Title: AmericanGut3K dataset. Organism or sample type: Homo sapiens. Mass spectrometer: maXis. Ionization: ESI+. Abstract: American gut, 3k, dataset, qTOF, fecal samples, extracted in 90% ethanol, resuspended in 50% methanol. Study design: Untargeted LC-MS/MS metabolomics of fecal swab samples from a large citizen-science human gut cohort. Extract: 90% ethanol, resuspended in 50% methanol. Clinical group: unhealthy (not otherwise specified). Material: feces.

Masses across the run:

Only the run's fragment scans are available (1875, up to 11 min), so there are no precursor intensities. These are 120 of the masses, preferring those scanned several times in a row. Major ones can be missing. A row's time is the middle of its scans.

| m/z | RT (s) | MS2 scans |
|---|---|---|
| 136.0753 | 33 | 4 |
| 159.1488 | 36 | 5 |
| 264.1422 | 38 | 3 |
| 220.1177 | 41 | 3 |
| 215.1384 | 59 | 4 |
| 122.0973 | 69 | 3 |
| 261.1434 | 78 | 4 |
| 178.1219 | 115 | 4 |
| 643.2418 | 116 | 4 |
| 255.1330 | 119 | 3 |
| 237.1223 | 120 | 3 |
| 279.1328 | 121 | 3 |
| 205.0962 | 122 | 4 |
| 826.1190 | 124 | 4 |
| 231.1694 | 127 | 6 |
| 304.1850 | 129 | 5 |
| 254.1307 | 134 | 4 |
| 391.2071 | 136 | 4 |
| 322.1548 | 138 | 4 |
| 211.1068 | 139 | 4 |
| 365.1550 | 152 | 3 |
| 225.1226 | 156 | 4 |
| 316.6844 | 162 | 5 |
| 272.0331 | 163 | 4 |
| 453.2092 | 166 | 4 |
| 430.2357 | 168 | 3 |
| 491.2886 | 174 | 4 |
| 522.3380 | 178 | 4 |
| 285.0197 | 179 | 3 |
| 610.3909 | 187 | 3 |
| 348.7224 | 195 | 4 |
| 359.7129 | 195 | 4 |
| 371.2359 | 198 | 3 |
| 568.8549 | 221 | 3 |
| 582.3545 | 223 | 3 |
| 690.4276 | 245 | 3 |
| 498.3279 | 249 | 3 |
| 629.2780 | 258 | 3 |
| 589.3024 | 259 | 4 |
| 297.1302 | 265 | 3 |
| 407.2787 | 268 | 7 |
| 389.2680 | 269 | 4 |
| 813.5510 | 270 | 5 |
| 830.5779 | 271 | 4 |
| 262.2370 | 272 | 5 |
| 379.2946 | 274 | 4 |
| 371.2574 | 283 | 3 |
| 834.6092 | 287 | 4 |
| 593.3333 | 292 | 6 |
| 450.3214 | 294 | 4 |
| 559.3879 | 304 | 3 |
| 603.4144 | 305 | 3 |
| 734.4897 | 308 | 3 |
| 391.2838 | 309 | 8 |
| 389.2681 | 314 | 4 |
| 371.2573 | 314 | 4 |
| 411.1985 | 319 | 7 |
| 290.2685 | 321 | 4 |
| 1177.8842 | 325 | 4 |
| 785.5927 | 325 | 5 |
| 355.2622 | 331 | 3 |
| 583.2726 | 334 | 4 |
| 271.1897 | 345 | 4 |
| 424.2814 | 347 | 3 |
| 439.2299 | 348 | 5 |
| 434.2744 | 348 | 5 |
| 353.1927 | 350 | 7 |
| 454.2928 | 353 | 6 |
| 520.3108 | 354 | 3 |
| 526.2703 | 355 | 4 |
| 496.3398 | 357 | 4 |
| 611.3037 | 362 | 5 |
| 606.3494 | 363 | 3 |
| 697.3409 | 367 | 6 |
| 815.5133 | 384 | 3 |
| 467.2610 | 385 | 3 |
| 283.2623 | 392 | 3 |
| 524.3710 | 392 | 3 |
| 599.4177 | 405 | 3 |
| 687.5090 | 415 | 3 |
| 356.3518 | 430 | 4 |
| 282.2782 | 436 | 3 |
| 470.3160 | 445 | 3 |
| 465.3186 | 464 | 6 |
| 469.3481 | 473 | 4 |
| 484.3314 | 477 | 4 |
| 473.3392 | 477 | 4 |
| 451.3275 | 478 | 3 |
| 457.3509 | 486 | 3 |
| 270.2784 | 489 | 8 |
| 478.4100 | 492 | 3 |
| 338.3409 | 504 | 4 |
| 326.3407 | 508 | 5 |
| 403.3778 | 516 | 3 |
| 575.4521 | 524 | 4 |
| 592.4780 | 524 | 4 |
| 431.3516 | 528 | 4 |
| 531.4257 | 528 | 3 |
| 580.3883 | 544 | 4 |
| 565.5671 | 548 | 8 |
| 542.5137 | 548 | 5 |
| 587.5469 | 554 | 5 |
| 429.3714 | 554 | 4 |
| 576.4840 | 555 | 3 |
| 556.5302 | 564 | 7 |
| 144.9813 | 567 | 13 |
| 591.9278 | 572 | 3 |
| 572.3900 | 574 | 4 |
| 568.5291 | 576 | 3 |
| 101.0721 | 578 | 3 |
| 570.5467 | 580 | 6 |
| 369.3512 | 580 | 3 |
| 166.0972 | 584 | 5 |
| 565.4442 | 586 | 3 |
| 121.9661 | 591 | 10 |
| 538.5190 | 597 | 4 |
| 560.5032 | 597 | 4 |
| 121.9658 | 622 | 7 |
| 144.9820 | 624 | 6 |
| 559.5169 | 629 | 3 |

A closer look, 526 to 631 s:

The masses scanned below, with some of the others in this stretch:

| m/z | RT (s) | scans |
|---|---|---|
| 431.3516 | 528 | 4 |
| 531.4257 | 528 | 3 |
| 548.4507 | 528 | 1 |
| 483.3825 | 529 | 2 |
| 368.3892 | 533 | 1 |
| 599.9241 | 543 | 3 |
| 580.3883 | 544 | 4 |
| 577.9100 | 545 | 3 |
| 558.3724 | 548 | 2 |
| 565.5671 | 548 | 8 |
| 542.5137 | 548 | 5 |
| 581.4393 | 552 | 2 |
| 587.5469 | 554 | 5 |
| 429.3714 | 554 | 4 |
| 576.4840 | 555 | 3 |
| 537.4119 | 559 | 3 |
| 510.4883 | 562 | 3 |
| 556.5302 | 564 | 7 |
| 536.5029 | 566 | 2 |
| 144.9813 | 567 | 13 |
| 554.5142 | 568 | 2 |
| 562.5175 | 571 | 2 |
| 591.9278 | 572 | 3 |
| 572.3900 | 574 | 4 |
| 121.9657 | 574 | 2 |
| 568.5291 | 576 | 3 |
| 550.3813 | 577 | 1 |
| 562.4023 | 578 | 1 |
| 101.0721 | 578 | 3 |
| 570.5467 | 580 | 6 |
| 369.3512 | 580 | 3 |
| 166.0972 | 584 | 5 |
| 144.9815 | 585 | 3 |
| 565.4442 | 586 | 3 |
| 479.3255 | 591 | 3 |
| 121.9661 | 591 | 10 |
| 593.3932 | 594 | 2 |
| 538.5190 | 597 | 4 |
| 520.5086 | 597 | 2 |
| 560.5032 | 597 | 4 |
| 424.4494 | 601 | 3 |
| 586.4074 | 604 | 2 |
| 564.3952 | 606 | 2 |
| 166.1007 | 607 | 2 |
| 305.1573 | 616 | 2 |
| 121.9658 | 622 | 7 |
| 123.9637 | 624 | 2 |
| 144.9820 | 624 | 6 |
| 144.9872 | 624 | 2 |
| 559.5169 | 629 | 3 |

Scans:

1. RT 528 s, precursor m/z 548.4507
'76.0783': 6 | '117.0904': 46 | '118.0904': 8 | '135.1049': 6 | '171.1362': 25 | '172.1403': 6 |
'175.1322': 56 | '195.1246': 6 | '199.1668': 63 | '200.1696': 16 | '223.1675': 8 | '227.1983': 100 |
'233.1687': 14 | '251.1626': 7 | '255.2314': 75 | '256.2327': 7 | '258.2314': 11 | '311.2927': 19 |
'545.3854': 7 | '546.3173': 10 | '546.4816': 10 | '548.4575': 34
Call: Ion formula probably C30H62NO7+. A better scan would help confirm this. Confidence 0.81.
Peak formulas, by exact mass: 117.0904 C6H13O2+; 171.1362 C10H19O2+; 175.1322 C9H19O3+; 223.1675 C14H23O2+; 227.1983 C14H27O2+; 251.1626 C15H23O3+; 255.2314 C16H31O2+; 311.2927 C20H39O2+

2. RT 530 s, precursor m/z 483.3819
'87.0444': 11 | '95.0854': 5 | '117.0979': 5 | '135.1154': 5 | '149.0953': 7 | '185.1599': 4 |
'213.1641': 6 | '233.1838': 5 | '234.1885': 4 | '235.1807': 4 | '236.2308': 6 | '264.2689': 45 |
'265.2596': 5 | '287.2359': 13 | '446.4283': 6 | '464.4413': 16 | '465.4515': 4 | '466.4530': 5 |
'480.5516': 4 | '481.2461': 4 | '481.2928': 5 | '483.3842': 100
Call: Ion formula probably C32H51O3+. A better scan would help confirm this.

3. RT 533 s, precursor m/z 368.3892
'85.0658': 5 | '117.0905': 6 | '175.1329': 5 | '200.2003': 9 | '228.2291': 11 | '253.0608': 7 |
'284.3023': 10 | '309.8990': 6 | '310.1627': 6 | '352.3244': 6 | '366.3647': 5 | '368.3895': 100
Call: Ion formula probably C24H50NO+.

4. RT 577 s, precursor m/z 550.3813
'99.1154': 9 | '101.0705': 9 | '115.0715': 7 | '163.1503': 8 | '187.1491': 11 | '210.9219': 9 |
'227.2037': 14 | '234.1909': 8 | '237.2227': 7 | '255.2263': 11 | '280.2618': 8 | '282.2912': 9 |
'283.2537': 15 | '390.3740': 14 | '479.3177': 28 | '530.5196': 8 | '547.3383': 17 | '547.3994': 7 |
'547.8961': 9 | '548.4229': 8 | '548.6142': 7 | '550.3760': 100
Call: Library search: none. No confident formula. Small ions: 101.0705 C4H9N2O+, 99.1154 C7H15+.

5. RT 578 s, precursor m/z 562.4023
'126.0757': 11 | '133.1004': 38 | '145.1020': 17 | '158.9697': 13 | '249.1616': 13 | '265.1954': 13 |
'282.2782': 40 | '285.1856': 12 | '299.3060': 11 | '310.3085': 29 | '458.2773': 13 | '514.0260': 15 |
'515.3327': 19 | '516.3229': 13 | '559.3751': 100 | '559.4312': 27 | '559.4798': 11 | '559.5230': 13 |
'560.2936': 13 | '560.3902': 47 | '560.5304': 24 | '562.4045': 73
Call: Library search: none. Candidate ion formulas, none certain: C40H52NO+ 0.19. Small ions: 145.1020 C11H13+, 133.1004 C10H13+.

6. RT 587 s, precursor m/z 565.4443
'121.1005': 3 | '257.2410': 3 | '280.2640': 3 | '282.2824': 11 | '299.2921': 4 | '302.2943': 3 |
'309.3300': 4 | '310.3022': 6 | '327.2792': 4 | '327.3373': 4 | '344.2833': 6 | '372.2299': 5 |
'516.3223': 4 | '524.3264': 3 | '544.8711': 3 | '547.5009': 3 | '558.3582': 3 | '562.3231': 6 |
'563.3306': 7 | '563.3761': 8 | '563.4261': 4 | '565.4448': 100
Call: Ion formula probably C32H62NaO6+. Another ion of the same compound would help confirm this.

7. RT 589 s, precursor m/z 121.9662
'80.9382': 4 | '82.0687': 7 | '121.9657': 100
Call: Reads as inorganic or metal-containing ion. A better scan would help confirm this. Confidence 0.53.

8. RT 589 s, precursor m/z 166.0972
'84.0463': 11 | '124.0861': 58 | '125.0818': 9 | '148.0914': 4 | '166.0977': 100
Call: C8H12N3O+; most likely C8H11N3O as [M+H]+. No structure assigned. A better scan would help confirm this. Confidence 0.73.
Candidates for C8H11N3O [M+H]+, with the chance of each: N-(2,5-dimethylpyrimidin-4-yl)acetamide, CC(=O)Nc1nc(C)ncc1C (in silico): 0.06; N-(2,6-dimethylpyrimidin-4-yl)acetamide, CC(=O)Nc1cc(C)nc(C)n1 (in silico): 0.04; N-(4,6-dimethylpyrimidin-2-yl)acetamide, CC(=O)Nc1nc(C)cc(C)n1: 0.04; other: 0.86
Peak formulas, by exact mass: 124.0861 C6H10N3+; 166.0977 C8H12N3O+ precursor

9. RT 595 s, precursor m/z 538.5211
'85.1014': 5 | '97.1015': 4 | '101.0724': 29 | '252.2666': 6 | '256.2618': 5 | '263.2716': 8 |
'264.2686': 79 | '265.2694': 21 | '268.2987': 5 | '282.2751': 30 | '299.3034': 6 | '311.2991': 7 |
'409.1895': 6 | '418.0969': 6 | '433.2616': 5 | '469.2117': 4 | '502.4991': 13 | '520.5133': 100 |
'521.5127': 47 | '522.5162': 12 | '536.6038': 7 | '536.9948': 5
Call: Composition C34H68NO3+; not identified further. A better scan would help confirm this.

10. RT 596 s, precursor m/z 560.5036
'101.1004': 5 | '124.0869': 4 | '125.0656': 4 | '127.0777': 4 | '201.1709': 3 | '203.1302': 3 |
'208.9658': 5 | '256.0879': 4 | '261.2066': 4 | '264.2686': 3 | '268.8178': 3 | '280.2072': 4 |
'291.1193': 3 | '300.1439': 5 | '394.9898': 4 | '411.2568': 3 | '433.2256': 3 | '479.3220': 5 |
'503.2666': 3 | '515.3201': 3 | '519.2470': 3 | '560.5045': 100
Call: Composition C36H66NO3+; not identified further. A better scan would help confirm this.

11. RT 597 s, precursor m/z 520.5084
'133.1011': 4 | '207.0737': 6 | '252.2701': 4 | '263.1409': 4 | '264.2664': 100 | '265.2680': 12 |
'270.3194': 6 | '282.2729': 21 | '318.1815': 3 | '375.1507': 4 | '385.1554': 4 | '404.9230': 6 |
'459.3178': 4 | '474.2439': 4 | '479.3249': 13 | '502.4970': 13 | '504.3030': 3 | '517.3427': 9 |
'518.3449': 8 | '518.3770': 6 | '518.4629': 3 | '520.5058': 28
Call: Composition C34H66NO2+; not identified further. A better scan would help confirm this. Confidence 0.98.
Peak formulas, by exact mass: 264.2664 C18H34N+; 502.4970 C34H64NO+; 520.5058 C34H66NO2+ precursor

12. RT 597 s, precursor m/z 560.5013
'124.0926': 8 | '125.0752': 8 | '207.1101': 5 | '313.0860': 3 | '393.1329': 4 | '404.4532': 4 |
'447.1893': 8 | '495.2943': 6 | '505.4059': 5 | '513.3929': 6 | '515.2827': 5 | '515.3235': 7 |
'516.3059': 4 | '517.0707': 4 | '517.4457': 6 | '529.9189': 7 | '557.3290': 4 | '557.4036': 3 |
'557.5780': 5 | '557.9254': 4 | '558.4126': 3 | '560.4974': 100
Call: Ion formula probably C36H66NO3+. A better scan would help confirm this.

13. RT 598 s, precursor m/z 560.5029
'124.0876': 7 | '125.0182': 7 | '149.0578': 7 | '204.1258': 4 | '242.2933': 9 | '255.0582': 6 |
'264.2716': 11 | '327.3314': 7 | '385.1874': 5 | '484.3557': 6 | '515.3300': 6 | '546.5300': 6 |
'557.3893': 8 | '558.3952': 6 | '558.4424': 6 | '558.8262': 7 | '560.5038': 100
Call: Ion formula probably C36H66NO3+. A better scan would help confirm this.

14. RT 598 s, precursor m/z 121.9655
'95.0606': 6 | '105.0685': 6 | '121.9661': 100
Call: Reads as inorganic or metal-containing ion. A better scan would help confirm this. Confidence 0.54.

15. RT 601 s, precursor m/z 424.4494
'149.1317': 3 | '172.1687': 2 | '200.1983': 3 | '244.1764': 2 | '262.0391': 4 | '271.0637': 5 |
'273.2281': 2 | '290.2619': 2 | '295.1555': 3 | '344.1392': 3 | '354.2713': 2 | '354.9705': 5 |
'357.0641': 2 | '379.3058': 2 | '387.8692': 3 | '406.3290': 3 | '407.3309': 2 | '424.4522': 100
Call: Ion formula probably C28H58NO+. A better scan would help confirm this.

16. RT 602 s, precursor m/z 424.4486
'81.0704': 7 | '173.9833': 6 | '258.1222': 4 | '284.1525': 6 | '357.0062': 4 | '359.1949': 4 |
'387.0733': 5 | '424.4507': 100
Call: Ion formula probably C28H58NO+. A better scan would help confirm this.

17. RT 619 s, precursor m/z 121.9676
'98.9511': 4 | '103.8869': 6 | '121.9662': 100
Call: Reads as inorganic or metal-containing ion. A better scan would help confirm this. Confidence 0.67.

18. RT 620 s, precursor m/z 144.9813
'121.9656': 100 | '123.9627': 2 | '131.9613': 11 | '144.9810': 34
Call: Reads as inorganic or metal-containing ion. Confidence 0.80.

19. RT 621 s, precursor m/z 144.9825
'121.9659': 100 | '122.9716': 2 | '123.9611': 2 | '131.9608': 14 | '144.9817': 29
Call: Ion formula probably C2H7ClO3P+. A better scan would help confirm this. Much of the strong signal is not assigned to this ion.

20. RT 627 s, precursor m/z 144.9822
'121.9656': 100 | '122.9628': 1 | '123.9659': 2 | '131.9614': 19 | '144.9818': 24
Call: Reads as inorganic or metal-containing ion. Confidence 0.80.

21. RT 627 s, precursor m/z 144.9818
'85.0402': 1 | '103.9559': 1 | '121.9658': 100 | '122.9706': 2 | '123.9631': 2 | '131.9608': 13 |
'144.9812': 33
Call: Reads as inorganic or metal-containing ion. Confidence 0.80.

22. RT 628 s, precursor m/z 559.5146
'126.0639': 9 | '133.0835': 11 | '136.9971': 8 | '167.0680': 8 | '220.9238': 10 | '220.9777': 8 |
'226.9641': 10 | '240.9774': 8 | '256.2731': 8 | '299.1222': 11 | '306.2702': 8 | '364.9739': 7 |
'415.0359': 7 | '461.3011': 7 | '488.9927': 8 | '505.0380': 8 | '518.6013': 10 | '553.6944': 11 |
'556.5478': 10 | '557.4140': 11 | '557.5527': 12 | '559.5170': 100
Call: Ion formula probably C34H68N2NaO2+. Another ion of the same compound would help confirm this.

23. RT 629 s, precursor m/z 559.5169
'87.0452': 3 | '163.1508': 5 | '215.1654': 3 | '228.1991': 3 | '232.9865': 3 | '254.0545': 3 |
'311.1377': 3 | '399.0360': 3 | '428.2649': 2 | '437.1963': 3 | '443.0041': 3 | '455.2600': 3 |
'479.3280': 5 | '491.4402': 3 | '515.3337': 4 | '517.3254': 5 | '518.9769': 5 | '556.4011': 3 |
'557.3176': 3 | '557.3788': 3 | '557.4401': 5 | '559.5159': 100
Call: Ion formula probably C34H68N2NaO2+. Another ion of the same compound would help confirm this.

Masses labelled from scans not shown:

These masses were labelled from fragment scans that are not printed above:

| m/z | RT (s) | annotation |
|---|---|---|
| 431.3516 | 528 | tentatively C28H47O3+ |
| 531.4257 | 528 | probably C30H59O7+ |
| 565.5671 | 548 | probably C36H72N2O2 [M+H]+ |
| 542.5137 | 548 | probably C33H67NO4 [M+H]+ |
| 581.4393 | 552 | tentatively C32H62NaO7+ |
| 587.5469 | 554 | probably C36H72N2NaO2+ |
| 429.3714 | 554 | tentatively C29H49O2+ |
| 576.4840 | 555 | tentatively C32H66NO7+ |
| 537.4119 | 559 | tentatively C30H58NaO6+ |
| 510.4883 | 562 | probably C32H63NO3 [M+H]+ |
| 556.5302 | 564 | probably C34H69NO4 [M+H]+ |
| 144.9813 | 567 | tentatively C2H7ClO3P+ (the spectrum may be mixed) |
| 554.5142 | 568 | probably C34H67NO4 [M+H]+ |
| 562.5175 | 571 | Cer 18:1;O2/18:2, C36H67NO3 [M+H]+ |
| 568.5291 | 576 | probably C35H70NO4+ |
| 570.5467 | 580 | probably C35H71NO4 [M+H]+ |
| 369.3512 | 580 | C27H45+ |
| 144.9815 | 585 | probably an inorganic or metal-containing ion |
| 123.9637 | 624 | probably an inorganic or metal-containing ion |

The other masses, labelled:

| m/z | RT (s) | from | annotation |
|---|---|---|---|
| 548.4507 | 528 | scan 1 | tentatively C30H62NO7+ |
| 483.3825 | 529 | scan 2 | tentatively C32H51O3+ |
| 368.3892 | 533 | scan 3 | tentatively C24H50NO+ |
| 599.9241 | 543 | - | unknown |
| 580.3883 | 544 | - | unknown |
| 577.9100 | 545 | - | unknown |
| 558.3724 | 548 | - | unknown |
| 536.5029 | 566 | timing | probably [M+H-H2O]+ of the molecule that gives 554.5142 (C34H67NO4) |
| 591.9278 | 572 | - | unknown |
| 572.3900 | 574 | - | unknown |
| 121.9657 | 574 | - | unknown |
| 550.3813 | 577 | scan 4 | unknown |
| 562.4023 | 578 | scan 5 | unknown |
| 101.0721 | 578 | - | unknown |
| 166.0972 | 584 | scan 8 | probably C8H11N3O [M+H]+ |
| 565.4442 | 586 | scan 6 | tentatively C32H62NaO6+ |
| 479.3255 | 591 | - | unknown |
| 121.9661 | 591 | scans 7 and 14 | probably an inorganic or metal-containing ion |
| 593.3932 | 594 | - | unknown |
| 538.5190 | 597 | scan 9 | probably C34H68NO3+ |
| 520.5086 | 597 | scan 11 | probably C34H66NO2+ |
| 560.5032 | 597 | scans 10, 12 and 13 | probably C36H66NO3+ |
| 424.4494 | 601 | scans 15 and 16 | tentatively C28H58NO+ |
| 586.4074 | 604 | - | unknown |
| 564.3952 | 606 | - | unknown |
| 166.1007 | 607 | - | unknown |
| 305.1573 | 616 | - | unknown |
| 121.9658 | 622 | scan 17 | probably an inorganic or metal-containing ion |
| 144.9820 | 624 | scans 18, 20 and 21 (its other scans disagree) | probably an inorganic or metal-containing ion |
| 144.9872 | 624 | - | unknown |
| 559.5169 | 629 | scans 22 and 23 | tentatively C34H68N2NaO2+ |

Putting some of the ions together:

- At 568 s, 2 masses probably come from one molecule, C34H67NO4: 554.5142 [M+H]+ and 536.5029 [M+H-H2O]+.